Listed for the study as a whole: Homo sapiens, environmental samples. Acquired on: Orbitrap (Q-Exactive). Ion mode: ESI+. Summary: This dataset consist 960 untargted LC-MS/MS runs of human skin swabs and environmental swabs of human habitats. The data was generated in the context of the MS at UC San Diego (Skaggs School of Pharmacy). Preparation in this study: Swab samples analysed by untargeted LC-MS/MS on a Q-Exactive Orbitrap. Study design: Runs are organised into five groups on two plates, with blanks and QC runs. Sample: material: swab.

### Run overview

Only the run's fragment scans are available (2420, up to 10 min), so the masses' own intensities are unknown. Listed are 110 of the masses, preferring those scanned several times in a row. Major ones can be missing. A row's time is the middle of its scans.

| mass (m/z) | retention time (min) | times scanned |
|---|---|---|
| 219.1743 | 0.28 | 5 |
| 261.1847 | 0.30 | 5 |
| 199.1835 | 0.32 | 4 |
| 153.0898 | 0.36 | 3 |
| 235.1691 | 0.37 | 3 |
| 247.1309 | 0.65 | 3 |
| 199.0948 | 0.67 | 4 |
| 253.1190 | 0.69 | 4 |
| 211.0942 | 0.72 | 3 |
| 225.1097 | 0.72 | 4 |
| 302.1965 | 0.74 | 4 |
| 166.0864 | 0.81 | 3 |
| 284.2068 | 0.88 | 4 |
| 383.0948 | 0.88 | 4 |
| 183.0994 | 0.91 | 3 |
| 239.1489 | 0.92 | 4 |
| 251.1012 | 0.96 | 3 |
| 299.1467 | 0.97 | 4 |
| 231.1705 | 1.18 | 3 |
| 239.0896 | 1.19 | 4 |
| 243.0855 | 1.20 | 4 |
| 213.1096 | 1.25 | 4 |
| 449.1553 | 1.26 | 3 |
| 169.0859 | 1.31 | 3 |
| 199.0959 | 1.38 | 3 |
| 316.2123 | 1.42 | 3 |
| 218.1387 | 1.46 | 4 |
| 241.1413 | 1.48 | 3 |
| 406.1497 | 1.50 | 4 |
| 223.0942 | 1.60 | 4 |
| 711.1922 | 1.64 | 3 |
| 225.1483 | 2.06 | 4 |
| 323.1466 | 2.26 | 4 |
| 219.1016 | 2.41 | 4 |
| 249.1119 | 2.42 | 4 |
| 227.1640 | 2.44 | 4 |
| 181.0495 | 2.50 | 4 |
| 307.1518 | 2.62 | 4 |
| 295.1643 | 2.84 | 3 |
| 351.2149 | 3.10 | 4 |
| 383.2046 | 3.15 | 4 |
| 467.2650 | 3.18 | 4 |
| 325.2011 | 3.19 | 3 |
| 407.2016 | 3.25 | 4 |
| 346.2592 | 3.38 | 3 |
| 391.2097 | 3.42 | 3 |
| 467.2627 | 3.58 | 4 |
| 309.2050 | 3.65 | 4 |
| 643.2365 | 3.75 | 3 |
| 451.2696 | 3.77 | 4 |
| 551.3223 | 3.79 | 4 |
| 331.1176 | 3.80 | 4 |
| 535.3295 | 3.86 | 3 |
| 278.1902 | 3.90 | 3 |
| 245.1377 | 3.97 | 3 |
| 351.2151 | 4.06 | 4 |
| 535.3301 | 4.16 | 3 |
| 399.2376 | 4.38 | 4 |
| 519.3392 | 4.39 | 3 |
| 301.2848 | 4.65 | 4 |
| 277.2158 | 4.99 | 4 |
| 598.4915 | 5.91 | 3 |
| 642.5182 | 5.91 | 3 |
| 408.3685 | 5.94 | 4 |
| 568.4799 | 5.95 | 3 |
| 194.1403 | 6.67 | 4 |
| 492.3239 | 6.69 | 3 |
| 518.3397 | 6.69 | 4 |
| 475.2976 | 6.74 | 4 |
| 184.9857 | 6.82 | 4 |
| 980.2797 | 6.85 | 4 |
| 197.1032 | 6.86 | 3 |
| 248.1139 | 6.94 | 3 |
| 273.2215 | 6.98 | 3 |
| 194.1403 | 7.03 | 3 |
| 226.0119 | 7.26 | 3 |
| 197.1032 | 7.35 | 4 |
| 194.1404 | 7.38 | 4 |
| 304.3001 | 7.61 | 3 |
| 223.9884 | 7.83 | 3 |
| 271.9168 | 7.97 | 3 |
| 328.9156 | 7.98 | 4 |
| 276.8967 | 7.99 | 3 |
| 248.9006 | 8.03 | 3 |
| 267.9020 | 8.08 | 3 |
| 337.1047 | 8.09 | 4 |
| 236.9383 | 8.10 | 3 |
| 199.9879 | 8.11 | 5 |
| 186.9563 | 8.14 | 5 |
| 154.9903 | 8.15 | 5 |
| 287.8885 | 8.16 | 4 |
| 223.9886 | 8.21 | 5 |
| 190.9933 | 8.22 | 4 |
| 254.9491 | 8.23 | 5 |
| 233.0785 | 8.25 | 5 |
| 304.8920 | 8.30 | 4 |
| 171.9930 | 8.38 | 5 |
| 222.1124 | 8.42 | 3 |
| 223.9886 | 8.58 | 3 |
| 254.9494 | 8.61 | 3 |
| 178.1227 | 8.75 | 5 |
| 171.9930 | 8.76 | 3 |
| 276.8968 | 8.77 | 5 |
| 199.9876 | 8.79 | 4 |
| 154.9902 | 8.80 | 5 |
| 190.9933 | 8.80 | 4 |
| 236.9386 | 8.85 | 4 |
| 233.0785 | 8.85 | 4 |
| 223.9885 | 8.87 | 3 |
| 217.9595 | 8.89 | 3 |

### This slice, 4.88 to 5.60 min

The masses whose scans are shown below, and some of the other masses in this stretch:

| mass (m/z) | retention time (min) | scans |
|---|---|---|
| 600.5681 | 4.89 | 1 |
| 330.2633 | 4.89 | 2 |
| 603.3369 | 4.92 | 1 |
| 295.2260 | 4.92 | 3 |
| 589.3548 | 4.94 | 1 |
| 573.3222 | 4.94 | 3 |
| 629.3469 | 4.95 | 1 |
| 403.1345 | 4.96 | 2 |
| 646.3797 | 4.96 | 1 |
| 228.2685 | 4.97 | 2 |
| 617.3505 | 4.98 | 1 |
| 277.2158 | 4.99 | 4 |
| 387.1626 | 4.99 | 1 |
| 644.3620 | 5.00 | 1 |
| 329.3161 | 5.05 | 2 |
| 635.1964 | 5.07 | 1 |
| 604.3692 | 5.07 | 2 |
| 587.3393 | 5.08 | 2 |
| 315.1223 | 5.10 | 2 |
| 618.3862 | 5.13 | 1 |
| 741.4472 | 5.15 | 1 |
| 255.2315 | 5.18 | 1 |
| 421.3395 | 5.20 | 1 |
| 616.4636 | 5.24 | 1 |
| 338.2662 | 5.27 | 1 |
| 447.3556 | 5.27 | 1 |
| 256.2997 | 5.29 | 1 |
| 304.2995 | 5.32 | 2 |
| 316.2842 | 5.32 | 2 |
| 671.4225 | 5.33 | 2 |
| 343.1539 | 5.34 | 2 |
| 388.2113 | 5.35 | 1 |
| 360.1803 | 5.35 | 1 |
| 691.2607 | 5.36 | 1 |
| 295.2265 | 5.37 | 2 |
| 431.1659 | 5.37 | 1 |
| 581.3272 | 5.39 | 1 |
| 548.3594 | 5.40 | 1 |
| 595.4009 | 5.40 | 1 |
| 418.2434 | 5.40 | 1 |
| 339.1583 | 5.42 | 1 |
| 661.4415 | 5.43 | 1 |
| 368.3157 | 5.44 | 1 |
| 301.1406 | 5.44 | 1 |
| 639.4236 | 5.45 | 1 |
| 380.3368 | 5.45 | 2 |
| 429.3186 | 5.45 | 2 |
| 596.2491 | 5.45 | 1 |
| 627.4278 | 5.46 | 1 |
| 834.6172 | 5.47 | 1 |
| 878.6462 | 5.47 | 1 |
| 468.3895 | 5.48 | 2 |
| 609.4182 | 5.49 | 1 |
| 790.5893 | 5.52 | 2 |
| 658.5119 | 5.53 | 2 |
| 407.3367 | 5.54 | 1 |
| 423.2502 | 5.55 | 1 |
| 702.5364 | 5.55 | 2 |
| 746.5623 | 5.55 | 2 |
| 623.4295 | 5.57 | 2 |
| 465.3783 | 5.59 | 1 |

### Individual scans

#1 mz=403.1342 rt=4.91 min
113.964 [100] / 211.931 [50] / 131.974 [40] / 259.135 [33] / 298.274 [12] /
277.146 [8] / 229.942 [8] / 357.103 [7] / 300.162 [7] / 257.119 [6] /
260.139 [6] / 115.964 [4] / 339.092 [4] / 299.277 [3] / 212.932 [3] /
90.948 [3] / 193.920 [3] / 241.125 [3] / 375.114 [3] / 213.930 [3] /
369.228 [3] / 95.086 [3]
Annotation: Likely iron adduct ion: FeC16H31N2O4S+. Confidence 0.83.

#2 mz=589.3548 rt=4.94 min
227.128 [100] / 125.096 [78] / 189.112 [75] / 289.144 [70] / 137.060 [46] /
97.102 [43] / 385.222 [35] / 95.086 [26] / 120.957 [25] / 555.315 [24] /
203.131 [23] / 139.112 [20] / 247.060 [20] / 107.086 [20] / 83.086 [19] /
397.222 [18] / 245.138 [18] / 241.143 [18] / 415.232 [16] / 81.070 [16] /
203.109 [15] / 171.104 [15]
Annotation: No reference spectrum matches. No formula scored well. Low-mass fragments fit 139.112 C9H15O+, 107.086 C8H11+, 97.102 C7H13+, 95.086 C7H11+, 83.086 C6H11+, 81.070 C6H9+.

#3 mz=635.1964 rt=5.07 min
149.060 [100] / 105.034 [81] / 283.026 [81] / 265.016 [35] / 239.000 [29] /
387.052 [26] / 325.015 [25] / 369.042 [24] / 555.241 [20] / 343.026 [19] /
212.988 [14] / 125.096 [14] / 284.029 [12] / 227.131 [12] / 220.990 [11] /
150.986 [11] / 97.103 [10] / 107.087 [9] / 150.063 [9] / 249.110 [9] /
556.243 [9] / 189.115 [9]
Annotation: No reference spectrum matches. No formula scored well. Precursor loses SO3 to 555.241.

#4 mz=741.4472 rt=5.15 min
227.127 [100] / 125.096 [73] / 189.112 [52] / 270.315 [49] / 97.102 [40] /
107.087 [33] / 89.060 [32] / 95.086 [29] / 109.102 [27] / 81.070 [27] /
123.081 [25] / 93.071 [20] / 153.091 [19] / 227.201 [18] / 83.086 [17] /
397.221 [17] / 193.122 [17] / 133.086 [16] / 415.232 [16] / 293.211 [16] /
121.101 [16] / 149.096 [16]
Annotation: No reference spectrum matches. No formula scored well. Low-mass fragments fit 149.096 C10H13O+, 133.086 C6H13O3+, 123.081 C8H11O+, 121.101 C9H13+, 109.102 C8H13+, 97.102 C7H13+, 95.086 C7H11+, 89.060 C4H9O2+, 83.086 C6H11+, 81.070 C6H9+.

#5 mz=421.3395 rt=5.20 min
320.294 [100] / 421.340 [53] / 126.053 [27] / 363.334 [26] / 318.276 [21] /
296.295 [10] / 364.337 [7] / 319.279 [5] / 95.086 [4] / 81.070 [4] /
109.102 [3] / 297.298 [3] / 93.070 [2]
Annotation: Tentatively pendecamaine, CCCCCCCCCCCCCCCC(=O)NCCC[N+](C)(C)CC(=O)[O-] or a related isomer (C23H46N2O3, [M+Na]+). Another ion of the same compound would help confirm this. Confidence 0.59.
Peak assignments:
  421.340 C23H46N2NaO3+ (precursor)
  363.334 C21H44N2NaO+
  320.294 C21H38NO+
  318.276 C19H37NNaO+
  296.295 C19H38NO+
  126.053 C4H9NNaO2+
  95.086 C7H11+

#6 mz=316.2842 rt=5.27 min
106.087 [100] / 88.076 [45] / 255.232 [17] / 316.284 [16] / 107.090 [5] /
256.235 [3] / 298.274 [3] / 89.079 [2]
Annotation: Tentatively N,N-bis(2-hydroxyethyl)tetradecanamide, CCCCCCCCCCCCCC(=O)N(CCO)CCO or a related isomer (C18H37NO3, [M+H]+). Confidence 0.64. Likely class: Fatty Acyls.
Peak assignments:
  316.284 C18H38NO3+ (precursor)
  255.232 C16H31O2+
  106.087 C4H12NO2+
  88.076 C4H10NO+

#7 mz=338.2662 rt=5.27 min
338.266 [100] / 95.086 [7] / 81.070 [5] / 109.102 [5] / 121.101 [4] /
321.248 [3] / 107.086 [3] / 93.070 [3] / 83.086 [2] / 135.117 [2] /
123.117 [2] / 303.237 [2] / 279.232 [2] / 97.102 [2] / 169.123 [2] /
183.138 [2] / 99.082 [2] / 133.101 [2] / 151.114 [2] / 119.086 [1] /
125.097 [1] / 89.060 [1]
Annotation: Comes out with scan 6, and together they fit one molecule, C18H37NO3, as [M+H]+ there and [M+Na]+ here. That would make the ion C18H37NNaO3+.
Peak assignments:
  338.266 C18H37NNaO3+ (precursor)
  279.232 C18H31O2+
  183.138 C11H19O2+
  169.123 C10H17O2+
  135.117 C10H15+
  133.101 C10H13+
  123.117 C9H15+
  121.101 C9H13+
  119.086 C9H11+
  109.102 C8H13+
  107.086 C8H11+
  97.102 C7H13+
  95.086 C7H11+
  93.070 C7H9+
  83.086 C6H11+
  81.070 C6H9+

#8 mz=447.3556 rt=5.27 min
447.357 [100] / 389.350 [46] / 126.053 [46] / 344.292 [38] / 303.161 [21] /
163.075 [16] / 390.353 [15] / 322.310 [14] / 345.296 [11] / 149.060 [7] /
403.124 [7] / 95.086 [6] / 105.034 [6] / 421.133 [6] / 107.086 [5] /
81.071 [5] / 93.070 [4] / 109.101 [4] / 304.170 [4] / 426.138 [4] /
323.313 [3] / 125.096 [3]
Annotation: Ion C25H48N2NaO3+, likely [M+Na]+ of C25H48N2O3; structure open. Confidence 0.73.
Possible structures for C25H48N2O3 [M+Na]+ (probability):
  52% CCCCCCCCC=CCCCCCCCC(=O)NCCC[N+](C)(C)CC(=O)[O-]
  48% not listed
Peak assignments:
  447.357 C25H48N2NaO3+ (precursor)
  389.350 C23H46N2NaO+
  344.292 C21H39NNaO+
  322.310 C21H40NO+
  163.075 C10H11O2+
  149.060 C9H9O2+
  126.053 C4H9NNaO2+
  109.101 C8H13+
  107.086 C8H11+
  105.034 C7H5O+
  95.086 C7H11+
  93.070 C7H9+
  81.071 C6H9+

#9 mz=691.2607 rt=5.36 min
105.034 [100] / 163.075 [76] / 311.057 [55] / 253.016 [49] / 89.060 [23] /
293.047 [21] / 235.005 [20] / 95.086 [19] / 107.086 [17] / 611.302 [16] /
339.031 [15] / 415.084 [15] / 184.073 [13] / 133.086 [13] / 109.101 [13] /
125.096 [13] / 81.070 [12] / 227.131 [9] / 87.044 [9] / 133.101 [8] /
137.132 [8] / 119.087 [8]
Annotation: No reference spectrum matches. No formula scored well. Low-mass fragments fit 137.132 C10H17+, 133.101 C10H13+, 133.086 C6H13O3+, 109.101 C8H13+, 107.086 C8H11+, 95.086 C7H11+, 89.060 C4H9O2+, 87.044 C4H7O2+, 81.070 C6H9+.

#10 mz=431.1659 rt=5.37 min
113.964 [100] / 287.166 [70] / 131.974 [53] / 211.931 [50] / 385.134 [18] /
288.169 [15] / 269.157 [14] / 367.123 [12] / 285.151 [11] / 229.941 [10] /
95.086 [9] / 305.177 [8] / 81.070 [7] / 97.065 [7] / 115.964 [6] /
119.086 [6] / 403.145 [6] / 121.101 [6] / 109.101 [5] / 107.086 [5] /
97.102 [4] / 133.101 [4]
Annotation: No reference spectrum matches. No formula scored well. Low-mass fragments fit 121.101 C9H13+, 119.086 C9H11+, 109.101 C8H13+, 107.086 C8H11+, 97.065 C6H9O+, 95.086 C7H11+, 81.070 C6H9+.

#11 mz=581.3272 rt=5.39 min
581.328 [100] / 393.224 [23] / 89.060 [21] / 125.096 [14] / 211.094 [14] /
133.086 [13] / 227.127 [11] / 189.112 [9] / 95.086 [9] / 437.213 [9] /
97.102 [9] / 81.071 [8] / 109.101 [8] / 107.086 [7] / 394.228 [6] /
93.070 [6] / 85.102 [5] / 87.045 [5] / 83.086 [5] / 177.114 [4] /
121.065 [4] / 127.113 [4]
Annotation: Ion formula probably C29H50NaO10+.
Peak assignments:
  581.328 C29H50NaO10+ (precursor)
  437.213 C21H34NaO8+
  393.224 C20H34NaO6+
  227.127 C12H19O4+
  211.094 C9H16NaO4+
  189.112 C9H17O4+
  133.086 C6H13O3+
  121.065 C8H9O+
  109.101 C8H13+
  107.086 C8H11+
  97.102 C7H13+
  95.086 C7H11+
  93.070 C7H9+
  89.060 C4H9O2+
  87.045 C4H7O2+
  85.102 C6H13+
  83.086 C6H11+

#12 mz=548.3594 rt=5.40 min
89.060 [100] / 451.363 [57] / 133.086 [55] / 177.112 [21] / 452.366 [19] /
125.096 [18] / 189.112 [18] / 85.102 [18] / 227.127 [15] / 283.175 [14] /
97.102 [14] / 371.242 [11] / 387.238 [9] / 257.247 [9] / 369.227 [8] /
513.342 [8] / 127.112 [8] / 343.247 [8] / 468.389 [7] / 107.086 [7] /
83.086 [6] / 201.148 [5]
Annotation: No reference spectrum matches. No formula scored well. Low-mass fragments fit 133.086 C6H13O3+, 127.112 C8H15O+, 107.086 C8H11+, 97.102 C7H13+, 89.060 C4H9O2+, 85.102 C6H13+, 83.086 C6H11+.

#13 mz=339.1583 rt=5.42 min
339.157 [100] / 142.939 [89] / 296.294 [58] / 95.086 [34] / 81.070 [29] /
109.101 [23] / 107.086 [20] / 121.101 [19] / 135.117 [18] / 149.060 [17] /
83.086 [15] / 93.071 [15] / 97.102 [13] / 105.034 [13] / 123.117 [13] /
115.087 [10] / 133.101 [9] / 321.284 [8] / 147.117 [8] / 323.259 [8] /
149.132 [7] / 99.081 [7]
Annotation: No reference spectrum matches. No formula scored well. Low-mass fragments fit 149.132 C11H17+, 147.117 C11H15+, 135.117 C10H15+, 133.101 C10H13+, 123.117 C9H15+, 121.101 C9H13+, 115.087 C5H11N2O+, 109.101 C8H13+, 107.086 C8H11+, 99.081 C6H11O+, 97.102 C7H13+, 95.086 C7H11+, 83.086 C6H11+, 81.070 C6H9+.

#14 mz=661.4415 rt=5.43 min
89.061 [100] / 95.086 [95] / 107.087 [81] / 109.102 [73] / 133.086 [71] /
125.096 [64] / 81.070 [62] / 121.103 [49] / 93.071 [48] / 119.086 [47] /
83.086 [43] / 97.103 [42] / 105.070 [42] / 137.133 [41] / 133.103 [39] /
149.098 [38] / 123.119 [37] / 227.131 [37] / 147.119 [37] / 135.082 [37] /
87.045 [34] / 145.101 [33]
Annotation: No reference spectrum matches. No formula scored well. Low-mass fragments fit 145.101 C11H13+, 137.133 C10H17+, 133.086 C6H13O3+, 119.086 C9H11+, 109.102 C8H13+, 105.070 C8H9+, 95.086 C7H11+, 83.086 C6H11+, 81.070 C6H9+.

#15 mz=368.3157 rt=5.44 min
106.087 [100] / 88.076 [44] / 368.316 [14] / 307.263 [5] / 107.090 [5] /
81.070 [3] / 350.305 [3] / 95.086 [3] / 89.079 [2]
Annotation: Likely the lipid FA 18:2 amide of diethanolamine (C22H41NO3, [M+H]+). Confidence 0.70.
Peak assignments:
  368.316 C22H42NO3+ (precursor)
  307.263 C20H35O2+
  106.087 C4H12NO2+
  88.076 C4H10NO+

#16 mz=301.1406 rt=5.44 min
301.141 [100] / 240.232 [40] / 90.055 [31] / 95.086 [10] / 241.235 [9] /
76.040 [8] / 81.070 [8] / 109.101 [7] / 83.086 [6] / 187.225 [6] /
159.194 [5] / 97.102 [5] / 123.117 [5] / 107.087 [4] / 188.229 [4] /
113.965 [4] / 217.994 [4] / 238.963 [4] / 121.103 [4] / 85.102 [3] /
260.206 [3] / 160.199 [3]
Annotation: Ion formula probably C16H22NaO4+. A better scan would help confirm this.

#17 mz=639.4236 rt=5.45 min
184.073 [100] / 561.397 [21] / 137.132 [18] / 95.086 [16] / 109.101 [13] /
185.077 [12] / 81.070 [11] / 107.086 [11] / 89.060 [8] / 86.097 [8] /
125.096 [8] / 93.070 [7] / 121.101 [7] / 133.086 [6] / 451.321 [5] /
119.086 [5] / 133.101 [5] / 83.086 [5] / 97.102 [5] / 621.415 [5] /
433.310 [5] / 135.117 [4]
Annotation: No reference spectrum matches. No formula scored well. Low-mass fragments fit 137.132 C10H17+, 133.101 C10H13+, 133.086 C6H13O3+, 121.101 C9H13+, 119.086 C9H11+, 109.101 C8H13+, 107.086 C8H11+, 97.102 C7H13+, 95.086 C7H11+, 93.070 C7H9+, 89.060 C4H9O2+, 86.097 C5H12N+, 83.086 C6H11+, 81.070 C6H9+.

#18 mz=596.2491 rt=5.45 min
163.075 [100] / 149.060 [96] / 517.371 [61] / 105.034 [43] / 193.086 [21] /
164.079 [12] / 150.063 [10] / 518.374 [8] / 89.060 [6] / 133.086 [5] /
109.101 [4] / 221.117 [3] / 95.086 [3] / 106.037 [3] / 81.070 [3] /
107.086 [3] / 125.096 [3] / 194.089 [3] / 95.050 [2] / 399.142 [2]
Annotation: Ion C32H38NO10+, likely [M+NH4]+ of C32H34O10; structure open. A better scan would help confirm this. Confidence 0.81.
Peak assignments:
  193.086 C11H13O3+
  163.075 C10H11O2+
  149.060 C9H9O2+
  133.086 C6H13O3+
  105.034 C7H5O+
  89.060 C4H9O2+

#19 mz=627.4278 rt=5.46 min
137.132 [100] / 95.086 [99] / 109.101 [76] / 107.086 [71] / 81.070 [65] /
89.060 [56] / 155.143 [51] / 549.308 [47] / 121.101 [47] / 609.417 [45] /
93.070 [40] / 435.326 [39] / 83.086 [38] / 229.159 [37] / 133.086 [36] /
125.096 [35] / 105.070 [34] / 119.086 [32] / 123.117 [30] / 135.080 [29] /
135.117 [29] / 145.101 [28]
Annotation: Ion formula probably C38H59O7+. Confidence 0.85.
Peak assignments:
  609.417 C38H57O6+
  435.326 C30H43O2+
  229.159 C16H21O+
  155.143 C10H19O+
  145.101 C11H13+
  137.132 C10H17+
  135.117 C10H15+
  135.080 C9H11O+
  123.117 C9H15+
  121.101 C9H13+
  119.086 C9H11+
  109.101 C8H13+
  107.086 C8H11+
  105.070 C8H9+
  95.086 C7H11+
  93.070 C7H9+
  83.086 C6H11+
  81.070 C6H9+

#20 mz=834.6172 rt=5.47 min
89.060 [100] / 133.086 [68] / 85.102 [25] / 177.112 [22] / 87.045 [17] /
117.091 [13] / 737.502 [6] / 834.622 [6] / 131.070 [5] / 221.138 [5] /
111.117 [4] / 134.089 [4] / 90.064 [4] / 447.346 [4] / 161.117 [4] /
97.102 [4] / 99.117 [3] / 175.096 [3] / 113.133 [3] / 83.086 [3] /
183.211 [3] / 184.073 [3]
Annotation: Tentatively CCCCCCCCCCCCCOCCOCCOCCOCCOCCOCCOCCOCCOCCOCCOCCOCCOCCOCCO or a related isomer (C41H84O15, [M+NH4]+). Confidence 0.51. Likely class: Organooxygen compounds.
Possible structures for C41H84O15 [M+NH4]+ (probability):
  37% CCCCCCCCCCCCCOCCOCCOCCOCCOCCOCCOCCOCCOCCOCCOCCOCCOCCOCCO
  5% CC(C)CCCCCCCCCCOCCOCCOCCOCCOCCOCCOCCOCCOCCOCCOCCOCCOCCOCCO
  58% not listed
Peak assignments:
  834.622 C41H88NO15+ (precursor)
  447.346 C28H47O4+
  221.138 C10H21O5+
  177.112 C8H17O4+
  133.086 C6H13O3+
  131.070 C6H11O3+
  117.091 C6H13O2+
  111.117 C8H15+
  89.060 C4H9O2+
  87.045 C4H7O2+
  85.102 C6H13+

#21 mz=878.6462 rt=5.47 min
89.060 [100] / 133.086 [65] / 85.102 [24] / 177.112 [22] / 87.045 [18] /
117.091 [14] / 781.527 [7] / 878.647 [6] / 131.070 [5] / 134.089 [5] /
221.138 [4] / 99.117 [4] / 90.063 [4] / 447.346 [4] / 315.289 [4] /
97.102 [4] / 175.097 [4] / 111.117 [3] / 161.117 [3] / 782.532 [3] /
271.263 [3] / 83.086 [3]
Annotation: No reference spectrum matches. No formula scored well. Low-mass fragments fit 133.086 C6H13O3+, 131.070 C6H11O3+, 117.091 C6H13O2+, 89.060 C4H9O2+, 87.045 C4H7O2+, 85.102 C6H13+.

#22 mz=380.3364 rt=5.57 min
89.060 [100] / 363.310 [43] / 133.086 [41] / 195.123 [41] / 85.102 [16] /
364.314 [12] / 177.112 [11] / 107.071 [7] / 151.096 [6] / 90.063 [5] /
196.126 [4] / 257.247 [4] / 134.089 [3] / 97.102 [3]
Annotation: [M+NH4]+ of C20H42O5; probably 3,6,9,12-Tetraoxatetracosan-1-ol, CCCCCCCCCCCCOCCOCCOCCOCCO or a near isomer. Confidence 0.82. Likely class: Organooxygen compounds.
Peak assignments:
  363.310 C20H43O5+
  195.123 C8H19O5+
  151.096 C6H15O4+
  107.071 C4H11O3+
  85.102 C6H13+

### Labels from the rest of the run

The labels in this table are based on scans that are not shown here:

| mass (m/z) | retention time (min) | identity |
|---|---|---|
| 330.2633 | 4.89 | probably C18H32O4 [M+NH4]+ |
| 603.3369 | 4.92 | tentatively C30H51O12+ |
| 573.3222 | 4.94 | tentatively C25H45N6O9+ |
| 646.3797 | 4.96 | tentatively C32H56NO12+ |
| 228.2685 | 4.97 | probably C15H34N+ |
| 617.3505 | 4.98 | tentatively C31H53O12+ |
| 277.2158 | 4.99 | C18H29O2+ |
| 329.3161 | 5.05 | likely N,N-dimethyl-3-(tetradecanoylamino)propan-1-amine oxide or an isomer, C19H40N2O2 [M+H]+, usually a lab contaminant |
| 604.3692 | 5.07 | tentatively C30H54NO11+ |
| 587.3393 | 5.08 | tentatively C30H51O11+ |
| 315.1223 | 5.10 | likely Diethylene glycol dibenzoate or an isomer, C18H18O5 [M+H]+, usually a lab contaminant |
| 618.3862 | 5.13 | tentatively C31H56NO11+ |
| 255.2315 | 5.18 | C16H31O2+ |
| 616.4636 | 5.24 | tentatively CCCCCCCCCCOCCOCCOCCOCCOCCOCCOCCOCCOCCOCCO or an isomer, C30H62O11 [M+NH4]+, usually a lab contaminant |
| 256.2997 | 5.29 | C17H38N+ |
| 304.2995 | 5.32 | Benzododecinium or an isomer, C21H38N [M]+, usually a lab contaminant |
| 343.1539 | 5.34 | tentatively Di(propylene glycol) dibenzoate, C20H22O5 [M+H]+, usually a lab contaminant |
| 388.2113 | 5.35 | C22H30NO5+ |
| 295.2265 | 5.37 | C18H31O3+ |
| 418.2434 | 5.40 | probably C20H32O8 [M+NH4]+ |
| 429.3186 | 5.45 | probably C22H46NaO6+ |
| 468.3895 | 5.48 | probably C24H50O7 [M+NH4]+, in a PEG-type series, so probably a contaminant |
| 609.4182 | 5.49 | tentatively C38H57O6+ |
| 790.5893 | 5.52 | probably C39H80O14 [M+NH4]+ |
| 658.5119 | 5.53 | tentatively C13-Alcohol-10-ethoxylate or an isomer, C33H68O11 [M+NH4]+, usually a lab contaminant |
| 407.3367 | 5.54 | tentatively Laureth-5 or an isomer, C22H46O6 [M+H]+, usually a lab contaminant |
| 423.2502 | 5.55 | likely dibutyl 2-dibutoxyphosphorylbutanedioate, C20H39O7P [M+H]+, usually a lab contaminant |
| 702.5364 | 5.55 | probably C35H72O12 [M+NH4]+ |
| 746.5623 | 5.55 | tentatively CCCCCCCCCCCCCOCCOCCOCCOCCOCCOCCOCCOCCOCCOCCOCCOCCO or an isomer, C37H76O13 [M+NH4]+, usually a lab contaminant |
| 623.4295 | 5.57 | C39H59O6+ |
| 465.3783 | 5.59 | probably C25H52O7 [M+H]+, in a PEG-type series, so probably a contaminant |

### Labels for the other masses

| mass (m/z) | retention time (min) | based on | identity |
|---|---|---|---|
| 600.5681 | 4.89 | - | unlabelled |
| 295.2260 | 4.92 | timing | probably [M+H-H2O]+ of the molecule that gives 330.2633 (C18H32O4) |
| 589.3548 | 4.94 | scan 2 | unlabelled |
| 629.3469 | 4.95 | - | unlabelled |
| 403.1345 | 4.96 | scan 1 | probably an iron adduct ion |
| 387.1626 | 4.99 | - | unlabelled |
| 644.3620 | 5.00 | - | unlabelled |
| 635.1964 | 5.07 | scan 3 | unlabelled |
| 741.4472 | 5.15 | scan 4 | unlabelled |
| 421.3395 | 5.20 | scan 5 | tentatively pendecamaine or an isomer, C23H46N2O3 [M+Na]+, usually a lab contaminant |
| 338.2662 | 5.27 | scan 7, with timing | probably [M+Na]+ of the molecule that gives 316.2842 (tentatively N,N-bis(2-hydroxyethyl)tetradecanamide or an isomer), usually a lab contaminant |
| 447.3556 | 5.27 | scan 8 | probably C25H48N2O3 [M+Na]+ |
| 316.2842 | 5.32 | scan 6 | tentatively N,N-bis(2-hydroxyethyl)tetradecanamide or an isomer, C18H37NO3 [M+H]+, usually a lab contaminant |
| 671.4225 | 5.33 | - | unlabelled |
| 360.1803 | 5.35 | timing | probably [M+NH4]+ of the molecule that gives 343.1539 (tentatively Di(propylene glycol) dibenzoate), usually a lab contaminant |
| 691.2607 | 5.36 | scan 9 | unlabelled |
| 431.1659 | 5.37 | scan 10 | unlabelled |
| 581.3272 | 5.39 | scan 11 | tentatively C29H50NaO10+ |
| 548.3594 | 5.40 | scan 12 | unlabelled |
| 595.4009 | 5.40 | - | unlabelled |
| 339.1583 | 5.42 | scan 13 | unlabelled |
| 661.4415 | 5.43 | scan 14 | unlabelled |
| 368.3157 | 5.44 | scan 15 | likely FA 18:2 amide of diethanolamine, C22H41NO3 [M+H]+, usually a lab contaminant |
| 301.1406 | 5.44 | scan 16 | tentatively C16H22NaO4+ |
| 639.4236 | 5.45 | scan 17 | unlabelled |
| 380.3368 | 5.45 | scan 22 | likely 3,6,9,12-Tetraoxatetracosan-1-ol or an isomer, C20H42O5 [M+NH4]+, usually a lab contaminant |
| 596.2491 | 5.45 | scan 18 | probably C32H34O10 [M+NH4]+ |
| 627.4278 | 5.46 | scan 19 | tentatively C38H59O7+ |
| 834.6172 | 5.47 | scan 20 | tentatively CCCCCCCCCCCCCOCCOCCOCCOCCOCCOCCOCCOCCOCCOCCOCCOCCOCCOCCO or an isomer, C41H84O15 [M+NH4]+, usually a lab contaminant |
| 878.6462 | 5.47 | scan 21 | unlabelled |

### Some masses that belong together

- At 4.89 min, 2 masses probably come from one molecule, C18H32O4: 330.2633 [M+NH4]+ and 295.2260 [M+H-H2O]+.
- At 5.32 min, 2 masses probably come from one molecule, tentatively N,N-bis(2-hydroxyethyl)tetradecanamide or an isomer (C18H37NO3), usually a lab contaminant: 316.2842 [M+H]+ and 338.2662 [M+Na]+.
- At 5.34 min, 2 masses probably come from one molecule, tentatively Di(propylene glycol) dibenzoate (C20H22O5), usually a lab contaminant: 343.1539 [M+H]+ and 360.1803 [M+NH4]+.